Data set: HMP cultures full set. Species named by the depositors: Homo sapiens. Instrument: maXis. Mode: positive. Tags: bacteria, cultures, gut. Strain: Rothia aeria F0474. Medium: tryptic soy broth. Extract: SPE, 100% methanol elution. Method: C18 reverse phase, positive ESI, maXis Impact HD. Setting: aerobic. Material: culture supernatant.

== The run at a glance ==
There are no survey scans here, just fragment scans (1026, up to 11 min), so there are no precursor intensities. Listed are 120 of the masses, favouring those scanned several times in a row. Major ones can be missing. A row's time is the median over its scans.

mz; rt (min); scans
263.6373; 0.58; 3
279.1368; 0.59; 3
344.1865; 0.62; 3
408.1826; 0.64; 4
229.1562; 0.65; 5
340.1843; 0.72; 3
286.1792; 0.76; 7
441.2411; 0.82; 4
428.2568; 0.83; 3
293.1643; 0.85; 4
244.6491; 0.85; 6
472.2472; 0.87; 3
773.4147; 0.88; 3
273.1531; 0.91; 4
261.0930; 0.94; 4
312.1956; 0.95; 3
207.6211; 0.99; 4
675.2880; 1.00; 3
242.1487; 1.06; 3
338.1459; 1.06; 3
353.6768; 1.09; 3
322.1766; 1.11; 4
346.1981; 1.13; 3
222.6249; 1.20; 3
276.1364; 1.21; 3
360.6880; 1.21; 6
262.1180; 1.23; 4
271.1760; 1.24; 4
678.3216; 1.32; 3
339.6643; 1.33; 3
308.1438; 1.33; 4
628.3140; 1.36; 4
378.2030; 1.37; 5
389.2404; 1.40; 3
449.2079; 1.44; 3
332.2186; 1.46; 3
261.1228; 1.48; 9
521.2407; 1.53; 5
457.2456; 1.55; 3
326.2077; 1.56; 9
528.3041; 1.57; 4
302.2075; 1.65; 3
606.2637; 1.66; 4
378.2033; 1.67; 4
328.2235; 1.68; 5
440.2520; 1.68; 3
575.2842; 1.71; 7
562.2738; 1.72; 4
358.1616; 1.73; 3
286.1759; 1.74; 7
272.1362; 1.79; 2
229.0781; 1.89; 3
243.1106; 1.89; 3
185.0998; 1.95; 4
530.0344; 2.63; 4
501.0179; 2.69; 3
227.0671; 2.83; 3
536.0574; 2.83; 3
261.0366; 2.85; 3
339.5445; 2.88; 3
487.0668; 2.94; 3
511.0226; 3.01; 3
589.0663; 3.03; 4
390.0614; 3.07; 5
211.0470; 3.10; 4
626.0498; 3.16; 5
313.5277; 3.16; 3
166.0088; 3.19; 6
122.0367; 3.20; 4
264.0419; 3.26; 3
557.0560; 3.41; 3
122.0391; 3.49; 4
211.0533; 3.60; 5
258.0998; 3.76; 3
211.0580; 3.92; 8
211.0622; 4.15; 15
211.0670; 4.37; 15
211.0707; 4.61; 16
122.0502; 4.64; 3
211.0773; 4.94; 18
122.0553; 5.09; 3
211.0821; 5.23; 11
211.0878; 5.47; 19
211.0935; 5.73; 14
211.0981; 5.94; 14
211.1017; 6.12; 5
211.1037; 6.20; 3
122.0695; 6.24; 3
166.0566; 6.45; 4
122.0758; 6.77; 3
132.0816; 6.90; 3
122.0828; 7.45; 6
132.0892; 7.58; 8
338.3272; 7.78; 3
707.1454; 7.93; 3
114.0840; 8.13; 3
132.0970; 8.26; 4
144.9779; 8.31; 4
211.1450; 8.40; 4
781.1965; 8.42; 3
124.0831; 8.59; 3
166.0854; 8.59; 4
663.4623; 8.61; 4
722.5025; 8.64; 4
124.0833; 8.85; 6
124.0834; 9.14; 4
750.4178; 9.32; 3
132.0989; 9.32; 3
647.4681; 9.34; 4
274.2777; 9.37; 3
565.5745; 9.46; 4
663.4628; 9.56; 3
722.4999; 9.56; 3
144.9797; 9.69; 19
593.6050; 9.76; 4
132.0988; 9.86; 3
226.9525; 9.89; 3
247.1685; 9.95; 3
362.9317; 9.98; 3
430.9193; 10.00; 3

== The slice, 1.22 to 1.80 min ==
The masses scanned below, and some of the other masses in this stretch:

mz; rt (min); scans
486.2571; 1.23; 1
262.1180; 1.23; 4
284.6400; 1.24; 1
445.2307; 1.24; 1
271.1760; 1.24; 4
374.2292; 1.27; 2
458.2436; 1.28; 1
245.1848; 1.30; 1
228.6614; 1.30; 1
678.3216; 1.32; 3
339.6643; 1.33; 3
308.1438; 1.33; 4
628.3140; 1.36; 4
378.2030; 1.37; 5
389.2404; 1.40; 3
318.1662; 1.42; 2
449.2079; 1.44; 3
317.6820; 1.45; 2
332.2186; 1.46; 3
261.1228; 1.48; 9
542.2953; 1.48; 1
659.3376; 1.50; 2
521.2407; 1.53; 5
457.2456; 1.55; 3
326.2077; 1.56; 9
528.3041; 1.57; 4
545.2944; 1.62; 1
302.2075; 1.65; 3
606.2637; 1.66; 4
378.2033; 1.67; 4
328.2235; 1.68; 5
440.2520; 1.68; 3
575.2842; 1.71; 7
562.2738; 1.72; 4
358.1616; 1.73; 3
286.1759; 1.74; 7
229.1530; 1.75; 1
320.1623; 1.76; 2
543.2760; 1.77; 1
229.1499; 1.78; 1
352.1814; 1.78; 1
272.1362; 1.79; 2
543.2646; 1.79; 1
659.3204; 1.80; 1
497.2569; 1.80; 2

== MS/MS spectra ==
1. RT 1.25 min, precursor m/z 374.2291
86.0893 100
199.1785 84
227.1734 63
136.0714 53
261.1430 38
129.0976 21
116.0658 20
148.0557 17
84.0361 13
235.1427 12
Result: C17H32N3O6+; most likely C17H31N3O6 as [M+H]+. No structure assigned. Confidence 0.91.
Candidates for C17H31N3O6 [M+H]+, with the chance of each: Leu-Leu-Glu, CC(C)CC(N)C(=O)NC(CC(C)C)C(=O)NC(CCC(=O)O)C(=O)O, p=0.11 | Ile-Leu-Glu, CCC(C)C(N)C(=O)NC(CC(C)C)C(=O)NC(CCC(=O)O)C(=O)O, p=0.08 | Leu-Ile-Glu, CCC(C)C(NC(=O)C(N)CC(C)C)C(=O)NC(CCC(=O)O)C(=O)O, p=0.04 | Ile-Ile-Glu, CCC(C)C(N)C(=O)NC(C(=O)NC(CCC(=O)O)C(=O)O)C(C)CC, p=0.04 | not listed, p=0.73
Assigned peaks: 261.1430 C11H21N2O5+ | 227.1734 C12H23N2O2+ | 199.1785 C11H23N2O+ | 136.0714 C3H10N3O3+

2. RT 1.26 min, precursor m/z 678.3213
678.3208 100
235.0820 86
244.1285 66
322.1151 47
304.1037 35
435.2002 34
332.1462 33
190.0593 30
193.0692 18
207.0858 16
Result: Best ion formula, uncertain: C29H44N9O10+. Confidence 0.84.
Assigned peaks: 193.0692 C7H13O6+

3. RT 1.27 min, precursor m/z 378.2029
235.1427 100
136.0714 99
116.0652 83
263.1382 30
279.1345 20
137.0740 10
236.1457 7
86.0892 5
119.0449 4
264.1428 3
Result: C19H28N3O5+; most likely C19H27N3O5 as [M+H]+. No structure assigned. Confidence 0.98. Class: Carboxylic acids and derivatives.
Candidates for C19H27N3O5 [M+H]+, with the chance of each: Tyr-Val-Pro, CC(C)C(NC(=O)C(N)Cc1ccc(O)cc1)C(=O)N1CCCC1C(=O)O, p=0.15 | Val-Tyr-Pro, CC(C)C(N)C(=O)NC(Cc1ccc(O)cc1)C(=O)N1CCCC1C(=O)O, p=0.07 | not listed, p=0.78
Assigned peaks: 279.1345 C14H19N2O4+ (C5H9NO lost) | 263.1382 C14H19N2O3+ | 235.1427 C13H19N2O2+ | 136.0714 C3H10N3O3+ | 119.0449 C3H7N2O3+

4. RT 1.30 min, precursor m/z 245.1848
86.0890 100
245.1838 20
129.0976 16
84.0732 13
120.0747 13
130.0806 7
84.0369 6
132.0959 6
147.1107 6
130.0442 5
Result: Best ion formula, uncertain: C12H25N2O3+. This scan alone may not settle the call. Some main peaks are unassigned, so the spectrum may be mixed.

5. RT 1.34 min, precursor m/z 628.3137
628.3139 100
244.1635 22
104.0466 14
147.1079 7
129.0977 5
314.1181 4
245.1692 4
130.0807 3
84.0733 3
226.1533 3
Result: C27H46N7O8S+; most likely C27H45N7O8S as [M+H]+. No structure assigned. Confidence 0.84. Class: Polypeptides. This scan alone may not settle the call.
Candidates for C27H45N7O8S [M+H]+, with the chance of each: CSCCC(NC(=O)C(C)NC(=O)C1CCC(=O)N1)C(=O)NC(C)C(=O)N1CCCC1C(=O)NC(CCCCN)C(=O)O (in silico), p=0.16 | not listed, p=0.84
Assigned peaks: 628.3139 precursor | 226.1533 C11H20N3O2+

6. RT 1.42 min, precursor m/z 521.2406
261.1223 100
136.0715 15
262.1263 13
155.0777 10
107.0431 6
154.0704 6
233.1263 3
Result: The ion is C28H33N4O6+. Confidence 1.00. Class: Carboxylic acids and derivatives.
Assigned peaks: 261.1223 C14H17N2O3+ | 154.0704 C4H12NO5+ | 136.0715 C3H10N3O3+

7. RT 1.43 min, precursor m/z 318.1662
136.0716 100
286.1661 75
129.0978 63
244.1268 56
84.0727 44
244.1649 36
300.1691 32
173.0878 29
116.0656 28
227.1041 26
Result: Best ion formula, uncertain: C13H24N3O6+. This scan alone may not settle the call.

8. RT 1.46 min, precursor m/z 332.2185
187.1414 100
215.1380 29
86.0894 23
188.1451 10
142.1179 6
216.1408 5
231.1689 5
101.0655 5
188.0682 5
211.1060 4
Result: C15H30N3O5+; most likely C15H29N3O5 as [M+H]+. No structure assigned.

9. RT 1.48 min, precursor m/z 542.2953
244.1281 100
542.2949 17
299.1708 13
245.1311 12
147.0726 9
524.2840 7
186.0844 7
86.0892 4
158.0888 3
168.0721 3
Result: C23H40N7O8+; most likely C23H39N7O8 as [M+H]+. No structure assigned. Confidence 0.97. Class: Polypeptides.
Assigned peaks: 542.2949 precursor | 524.2840 C23H38N7O7+ (H2O lost)

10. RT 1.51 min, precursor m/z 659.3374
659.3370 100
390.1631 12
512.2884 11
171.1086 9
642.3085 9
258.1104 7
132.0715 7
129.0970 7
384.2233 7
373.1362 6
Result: C27H47N8O11+; most likely C27H46N8O11 as [M+H]+. No structure assigned. Confidence 0.95. Class: Polypeptides.
Assigned peaks: 659.3370 precursor | 642.3085 C27H44N7O11+ (NH3 lost) | 512.2884 C20H42N5O10+ | 373.1362 C14H21N4O8+

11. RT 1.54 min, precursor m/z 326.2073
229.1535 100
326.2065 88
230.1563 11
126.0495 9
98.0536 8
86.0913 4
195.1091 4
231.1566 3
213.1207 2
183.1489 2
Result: C16H28N3O4+; most likely C16H27N3O4 as [M+H]+. No structure assigned. Confidence 0.96. Class: Polypeptides.
Candidates for C16H27N3O4 [M+H]+, with the chance of each: Pro-Pro-Ile, CCC(C)C(NC(=O)C1CCCN1C(=O)C1CCCN1)C(=O)O, p=0.46 | Pro-Pro-Leu, CC(C)CC(NC(=O)C1CCCN1C(=O)C1CCCN1)C(=O)O, p=0.05 | not listed, p=0.49
Assigned peaks: 326.2065 precursor | 229.1535 C11H21N2O3+ (C5H7NO lost)

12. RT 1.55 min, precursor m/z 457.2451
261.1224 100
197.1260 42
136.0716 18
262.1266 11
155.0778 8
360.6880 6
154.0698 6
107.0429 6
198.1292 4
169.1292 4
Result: Tentatively Mabetailiamide, CC(C)C1NC(=O)C2CCCN2C(=O)C(Cc2ccc(O)cc2)NC(=O)C2CCCN2C1=O or a related isomer (C24H32N4O5, [M+H]+). Confidence 0.59.
Assigned peaks: 261.1224 C14H17N2O3+ | 154.0698 C4H12NO5+ | 136.0716 C3H10N3O3+

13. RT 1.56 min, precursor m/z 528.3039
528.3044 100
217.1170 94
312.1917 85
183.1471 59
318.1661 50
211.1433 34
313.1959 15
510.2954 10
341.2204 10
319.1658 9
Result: C24H42N5O8+; most likely C24H41N5O8 as [M+H]+. No structure assigned. Confidence 0.97. Class: Polypeptides.
Candidates for C24H41N5O8 [M+H]+, with the chance of each: CC(C)CC(NC(=O)C1CCCN1)C(=O)NC(C(=O)N1CCCC1C(=O)NC(C(=O)O)C(C)O)C(C)O (in silico), p=0.13 | CCC(C)C(NC(=O)C1CCCN1)C(=O)NC(C(=O)N1CCCC1C(=O)NC(C(=O)O)C(C)O)C(C)O (in silico), p=0.05 | not listed, p=0.82
Assigned peaks: 528.3044 precursor | 341.2204 C21H29N2O2+ | 318.1661 C13H24N3O6+ | 312.1917 C15H26N3O4+ | 217.1170 C9H17N2O4+ | 211.1433 C11H19N2O2+

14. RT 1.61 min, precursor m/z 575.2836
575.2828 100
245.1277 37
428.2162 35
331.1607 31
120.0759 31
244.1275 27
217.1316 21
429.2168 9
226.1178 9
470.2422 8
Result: Likely NC(=O)CCC(NC(=O)C1CCCN1C(=O)C1CCCN1C(=O)C(N)Cc1ccccc1)C(=O)NC(CO)C(=O)O or a close isomer (C27H38N6O8, [M+H]+). Confidence 0.74. Class: Polypeptides.
Assigned peaks: 575.2828 precursor | 428.2162 C23H30N3O5+ | 331.1607 C13H23N4O6+ | 245.1277 C14H17N2O2+ | 244.1275 C10H18N3O4+ | 226.1178 C10H16N3O3+ | 120.0759 C3H10N3O2+

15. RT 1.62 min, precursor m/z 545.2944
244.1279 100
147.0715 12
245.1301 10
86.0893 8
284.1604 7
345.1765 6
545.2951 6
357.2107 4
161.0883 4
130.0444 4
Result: Best ion formula, uncertain: C23H41N6O9+. This scan alone may not settle the call. Confidence 0.56.
Assigned peaks: 545.2951 precursor | 345.1765 C14H25N4O6+ | 284.1604 C13H22N3O4+ | 244.1279 C10H18N3O4+

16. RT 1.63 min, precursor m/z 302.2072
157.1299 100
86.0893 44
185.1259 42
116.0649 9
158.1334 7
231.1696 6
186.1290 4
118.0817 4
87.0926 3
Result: C14H28N3O4+; most likely C14H27N3O4 as [M+H]+. No structure assigned. Some main peaks are unassigned, so the spectrum may be mixed.

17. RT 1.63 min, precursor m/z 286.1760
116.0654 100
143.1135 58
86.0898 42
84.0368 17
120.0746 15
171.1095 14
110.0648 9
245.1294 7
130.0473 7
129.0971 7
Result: Best ion formula, uncertain: C13H24N3O4+. Some main peaks are unassigned, so the spectrum may be mixed.

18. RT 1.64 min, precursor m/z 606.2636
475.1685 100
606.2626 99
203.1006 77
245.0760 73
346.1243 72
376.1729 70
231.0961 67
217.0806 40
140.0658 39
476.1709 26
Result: C24H40N5O13+; most likely C24H39N5O13 as [M+H]+. No structure assigned. Confidence 0.98.
Assigned peaks: 606.2626 precursor | 346.1243 C13H20N3O8+ | 245.0760 C9H13N2O6+ | 231.0961 C9H15N2O5+ | 217.0806 C8H13N2O5+

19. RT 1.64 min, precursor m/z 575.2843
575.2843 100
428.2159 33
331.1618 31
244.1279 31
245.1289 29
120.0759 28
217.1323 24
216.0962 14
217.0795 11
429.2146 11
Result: Likely NC(=O)CCC(NC(=O)C1CCCN1C(=O)C1CCCN1C(=O)C(N)Cc1ccccc1)C(=O)NC(CO)C(=O)O or a close isomer (C27H38N6O8, [M+H]+). Confidence 0.74. Class: Polypeptides.
Assigned peaks: 575.2843 precursor | 245.1289 C14H17N2O2+ | 244.1279 C10H18N3O4+ | 217.1323 C13H17N2O+ | 217.0795 C6H11N5O4+• | 216.0962 C8H14N3O4+ | 120.0759 C3H10N3O2+

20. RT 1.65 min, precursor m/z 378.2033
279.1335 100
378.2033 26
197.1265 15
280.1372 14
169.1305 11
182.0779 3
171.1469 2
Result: Tentatively Val-Pro-Tyr, CC(C)C(N)C(=O)N1CCCC1C(=O)NC(Cc1ccc(O)cc1)C(=O)O or a related isomer (C19H27N3O5, [M+H]+). Confidence 0.62.
Assigned peaks: 378.2033 precursor | 279.1335 C14H19N2O4+ (C5H9NO lost) | 197.1265 C10H17N2O2+

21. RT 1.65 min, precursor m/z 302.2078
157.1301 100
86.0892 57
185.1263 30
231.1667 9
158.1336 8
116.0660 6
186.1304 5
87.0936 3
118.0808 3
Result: C14H28N3O4+; most likely C14H27N3O4 as [M+H]+. No structure assigned. Some main peaks are unassigned, so the spectrum may be mixed.

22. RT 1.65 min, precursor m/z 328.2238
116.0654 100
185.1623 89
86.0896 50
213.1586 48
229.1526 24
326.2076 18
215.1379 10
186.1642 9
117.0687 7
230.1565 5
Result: The ion is C16H30N3O4+. This scan alone may not settle the call.

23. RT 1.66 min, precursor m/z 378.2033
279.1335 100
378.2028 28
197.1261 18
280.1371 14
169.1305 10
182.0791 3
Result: Tentatively Tyr-Val-Pro, CC(C)C(NC(=O)C(N)Cc1ccc(O)cc1)C(=O)N1CCCC1C(=O)O or a related isomer (C19H27N3O5, [M+H]+). Confidence 0.57. Class: Carboxylic acids and derivatives. This scan alone may not settle the call.
Assigned peaks: 378.2028 precursor | 279.1335 C14H19N2O4+ (C5H9NO lost)

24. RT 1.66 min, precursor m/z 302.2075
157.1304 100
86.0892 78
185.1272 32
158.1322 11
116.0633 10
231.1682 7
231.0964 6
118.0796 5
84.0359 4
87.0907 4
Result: C14H28N3O4+; most likely C14H27N3O4 as [M+H]+. No structure assigned. Some main peaks are unassigned, so the spectrum may be mixed.

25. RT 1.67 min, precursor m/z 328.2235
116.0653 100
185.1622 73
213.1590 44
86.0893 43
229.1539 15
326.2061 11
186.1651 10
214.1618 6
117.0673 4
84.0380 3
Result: The ion is C16H30N3O4+. This scan alone may not settle the call. Some main peaks are unassigned, so the spectrum may be mixed.

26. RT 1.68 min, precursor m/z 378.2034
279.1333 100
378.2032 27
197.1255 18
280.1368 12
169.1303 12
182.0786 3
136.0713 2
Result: Tentatively Val-Pro-Tyr, CC(C)C(N)C(=O)N1CCCC1C(=O)NC(Cc1ccc(O)cc1)C(=O)O or a related isomer (C19H27N3O5, [M+H]+). Confidence 0.63.
Assigned peaks: 378.2032 precursor | 279.1333 C14H19N2O4+ (C5H9NO lost)

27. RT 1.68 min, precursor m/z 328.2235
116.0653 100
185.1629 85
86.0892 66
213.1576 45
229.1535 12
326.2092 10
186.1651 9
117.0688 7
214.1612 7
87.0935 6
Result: The ion is C16H30N3O4+. This scan alone may not settle the call. Some main peaks are unassigned, so the spectrum may be mixed.

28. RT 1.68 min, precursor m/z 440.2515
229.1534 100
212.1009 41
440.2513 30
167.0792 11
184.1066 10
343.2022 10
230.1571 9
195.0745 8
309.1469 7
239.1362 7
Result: C20H34N5O6+; most likely C20H33N5O6 as [M+H]+. No structure assigned. Confidence 0.96.
Assigned peaks: 440.2513 precursor | 229.1534 C11H21N2O3+ | 212.1009 C9H14N3O3+ | 184.1066 C8H14N3O2+

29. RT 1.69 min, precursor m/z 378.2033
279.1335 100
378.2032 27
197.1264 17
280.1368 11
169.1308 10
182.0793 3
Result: Tentatively Val-Pro-Tyr, CC(C)C(N)C(=O)N1CCCC1C(=O)NC(Cc1ccc(O)cc1)C(=O)O or a related isomer (C19H27N3O5, [M+H]+). Confidence 0.63. Class: Carboxylic acids and derivatives.
Assigned peaks: 378.2032 precursor | 279.1335 C14H19N2O4+ (C5H9NO lost) | 197.1264 C10H17N2O2+

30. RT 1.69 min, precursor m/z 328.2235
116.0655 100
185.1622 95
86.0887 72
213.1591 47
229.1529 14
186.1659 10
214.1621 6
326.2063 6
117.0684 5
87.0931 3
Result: The ion is C16H30N3O4+. This scan alone may not settle the call. Some main peaks are unassigned, so the spectrum may be mixed.

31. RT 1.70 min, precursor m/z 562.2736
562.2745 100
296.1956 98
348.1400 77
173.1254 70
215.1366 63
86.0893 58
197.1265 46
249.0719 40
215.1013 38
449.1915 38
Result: C23H40N5O11+; most likely C23H39N5O11 as [M+H]+. No structure assigned. Confidence 0.96.
Assigned peaks: 562.2745 precursor | 449.1915 C22H29N2O8+ | 348.1400 C13H22N3O8+ | 296.1956 C15H26N3O3+ | 249.0719 C8H13N2O7+ | 215.1013 C9H15N2O4+

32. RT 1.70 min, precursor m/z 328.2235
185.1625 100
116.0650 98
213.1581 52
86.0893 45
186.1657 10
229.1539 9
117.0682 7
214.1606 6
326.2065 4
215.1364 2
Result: The ion is C16H30N3O4+. This scan alone may not settle the call.

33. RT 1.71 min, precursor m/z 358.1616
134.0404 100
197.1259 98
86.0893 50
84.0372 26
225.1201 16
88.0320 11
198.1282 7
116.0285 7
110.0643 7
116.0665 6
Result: Best ion formula, uncertain: C15H24N3O7+. This scan alone may not settle the call. Some main peaks are unassigned, so the spectrum may be mixed.

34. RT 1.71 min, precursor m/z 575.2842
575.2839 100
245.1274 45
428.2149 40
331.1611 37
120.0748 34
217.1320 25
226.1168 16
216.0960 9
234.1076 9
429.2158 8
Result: Likely NC(=O)CCC(NC(=O)C1CCCN1C(=O)C1CCCN1C(=O)C(N)Cc1ccccc1)C(=O)NC(CO)C(=O)O or a close isomer (C27H38N6O8, [M+H]+). Confidence 0.74. Class: Polypeptides.
Assigned peaks: 575.2839 precursor | 331.1611 C13H23N4O6+ | 245.1274 C14H17N2O2+ | 234.1076 C8H16N3O5+ | 226.1168 C10H16N3O3+ | 217.1320 C13H17N2O+

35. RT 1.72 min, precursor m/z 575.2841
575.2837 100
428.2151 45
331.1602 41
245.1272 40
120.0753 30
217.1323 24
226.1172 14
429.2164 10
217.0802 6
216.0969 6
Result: Likely NC(=O)CCC(NC(=O)C1CCCN1C(=O)C1CCCN1C(=O)C(N)Cc1ccccc1)C(=O)NC(CO)C(=O)O or a close isomer (C27H38N6O8, [M+H]+). Confidence 0.76. Class: Polypeptides.
Assigned peaks: 575.2837 precursor | 331.1602 C13H23N4O6+ | 245.1272 C14H17N2O2+ | 226.1172 C10H16N3O3+ | 217.1323 C13H17N2O+ | 217.0802 C8H13N2O5+ | 216.0969 C8H14N3O4+

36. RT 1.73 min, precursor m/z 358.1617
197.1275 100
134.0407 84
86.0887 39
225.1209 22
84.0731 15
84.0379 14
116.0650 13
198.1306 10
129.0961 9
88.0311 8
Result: The ion is C15H24N3O7+. This scan alone may not settle the call.

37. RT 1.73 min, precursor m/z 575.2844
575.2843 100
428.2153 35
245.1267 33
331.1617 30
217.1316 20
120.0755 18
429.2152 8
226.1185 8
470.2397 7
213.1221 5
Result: Likely NC(=O)CCC(NC(=O)C1CCCN1C(=O)C1CCCN1C(=O)C(N)Cc1ccccc1)C(=O)NC(CO)C(=O)O or a close isomer (C27H38N6O8, [M+H]+). Confidence 0.74. Class: Polypeptides.
Assigned peaks: 575.2843 precursor | 470.2397 C24H32N5O5+ | 245.1267 C14H17N2O2+ | 226.1185 C10H16N3O3+ | 213.1221 C10H17N2O3+ | 120.0755 C3H10N3O2+

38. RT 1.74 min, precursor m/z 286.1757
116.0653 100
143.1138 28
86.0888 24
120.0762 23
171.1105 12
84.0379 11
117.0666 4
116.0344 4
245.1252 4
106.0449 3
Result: Best ion formula, uncertain: C13H24N3O4+. Some main peaks are unassigned, so the spectrum may be mixed.

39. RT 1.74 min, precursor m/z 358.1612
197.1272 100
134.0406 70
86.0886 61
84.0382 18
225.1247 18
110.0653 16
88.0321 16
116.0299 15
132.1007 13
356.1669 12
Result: The ion is C15H24N3O7+. This scan alone may not settle the call.

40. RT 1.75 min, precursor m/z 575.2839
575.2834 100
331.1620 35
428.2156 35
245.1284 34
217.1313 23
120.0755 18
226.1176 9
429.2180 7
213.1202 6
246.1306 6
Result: Likely NC(=O)CCC(NC(=O)C1CCCN1C(=O)C1CCCN1C(=O)C(N)Cc1ccccc1)C(=O)NC(CO)C(=O)O or a close isomer (C27H38N6O8, [M+H]+). Confidence 0.75.
Assigned peaks: 575.2834 precursor | 245.1284 C14H17N2O2+ | 226.1176 C10H16N3O3+ | 213.1202 C5H17N4O5+ | 120.0755 C3H10N3O2+

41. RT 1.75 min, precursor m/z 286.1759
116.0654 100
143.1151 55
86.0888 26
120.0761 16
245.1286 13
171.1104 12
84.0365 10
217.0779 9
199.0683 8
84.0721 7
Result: Best ion formula, uncertain: C13H24N3O4+. Some main peaks are unassigned, so the spectrum may be mixed.

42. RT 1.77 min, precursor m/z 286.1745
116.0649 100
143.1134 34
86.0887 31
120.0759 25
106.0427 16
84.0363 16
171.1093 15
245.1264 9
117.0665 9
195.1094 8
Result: Best ion formula, uncertain: C13H24N3O4+. Some main peaks are unassigned, so the spectrum may be mixed.

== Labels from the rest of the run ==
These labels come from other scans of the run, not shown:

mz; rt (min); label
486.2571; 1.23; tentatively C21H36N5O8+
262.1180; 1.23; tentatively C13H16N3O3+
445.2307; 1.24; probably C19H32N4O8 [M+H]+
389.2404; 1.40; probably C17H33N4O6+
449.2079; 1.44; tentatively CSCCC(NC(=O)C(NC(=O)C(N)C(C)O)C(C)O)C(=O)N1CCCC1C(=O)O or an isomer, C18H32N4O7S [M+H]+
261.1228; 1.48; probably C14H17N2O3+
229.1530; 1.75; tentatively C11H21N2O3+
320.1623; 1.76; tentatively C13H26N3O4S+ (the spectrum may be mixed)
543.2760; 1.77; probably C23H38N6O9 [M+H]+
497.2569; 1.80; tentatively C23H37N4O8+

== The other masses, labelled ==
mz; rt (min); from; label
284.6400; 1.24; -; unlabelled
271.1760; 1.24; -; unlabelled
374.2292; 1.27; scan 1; probably C17H31N3O6 [M+H]+
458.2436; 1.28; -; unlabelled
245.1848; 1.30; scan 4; tentatively C12H25N2O3+ (the spectrum may be mixed)
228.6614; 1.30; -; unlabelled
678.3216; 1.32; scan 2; tentatively C29H44N9O10+
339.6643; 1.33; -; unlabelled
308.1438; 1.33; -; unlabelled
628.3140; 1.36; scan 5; probably C27H45N7O8S [M+H]+
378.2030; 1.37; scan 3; probably C19H27N3O5 [M+H]+
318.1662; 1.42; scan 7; tentatively C13H24N3O6+
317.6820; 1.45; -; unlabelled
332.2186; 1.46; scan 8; probably C15H29N3O5 [M+H]+
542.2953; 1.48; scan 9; probably C23H39N7O8 [M+H]+
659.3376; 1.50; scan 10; probably C27H46N8O11 [M+H]+
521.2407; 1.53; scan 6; C28H33N4O6+
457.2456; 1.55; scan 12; tentatively Mabetailiamide or an isomer, C24H32N4O5 [M+H]+
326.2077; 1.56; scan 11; probably C16H27N3O4 [M+H]+
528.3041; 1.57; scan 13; probably C24H41N5O8 [M+H]+
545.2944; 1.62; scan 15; tentatively C23H41N6O9+
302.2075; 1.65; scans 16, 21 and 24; probably C14H27N3O4 [M+H]+ (the spectrum may be mixed)
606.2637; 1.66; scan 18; probably C24H39N5O13 [M+H]+
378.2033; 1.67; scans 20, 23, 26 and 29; tentatively Val-Pro-Tyr or an isomer, C19H27N3O5 [M+H]+
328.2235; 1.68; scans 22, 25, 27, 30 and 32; probably C16H30N3O4+
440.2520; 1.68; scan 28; probably C20H33N5O6 [M+H]+
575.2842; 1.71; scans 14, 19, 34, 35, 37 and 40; likely NC(=O)CCC(NC(=O)C1CCCN1C(=O)C1CCCN1C(=O)C(N)Cc1ccccc1)C(=O)NC(CO)C(=O)O or an isomer, C27H38N6O8 [M+H]+
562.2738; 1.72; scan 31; probably C23H39N5O11 [M+H]+
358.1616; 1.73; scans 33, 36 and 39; tentatively C15H24N3O7+ (the spectrum may be mixed)
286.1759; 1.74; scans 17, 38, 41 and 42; tentatively C13H24N3O4+ (the spectrum may be mixed)
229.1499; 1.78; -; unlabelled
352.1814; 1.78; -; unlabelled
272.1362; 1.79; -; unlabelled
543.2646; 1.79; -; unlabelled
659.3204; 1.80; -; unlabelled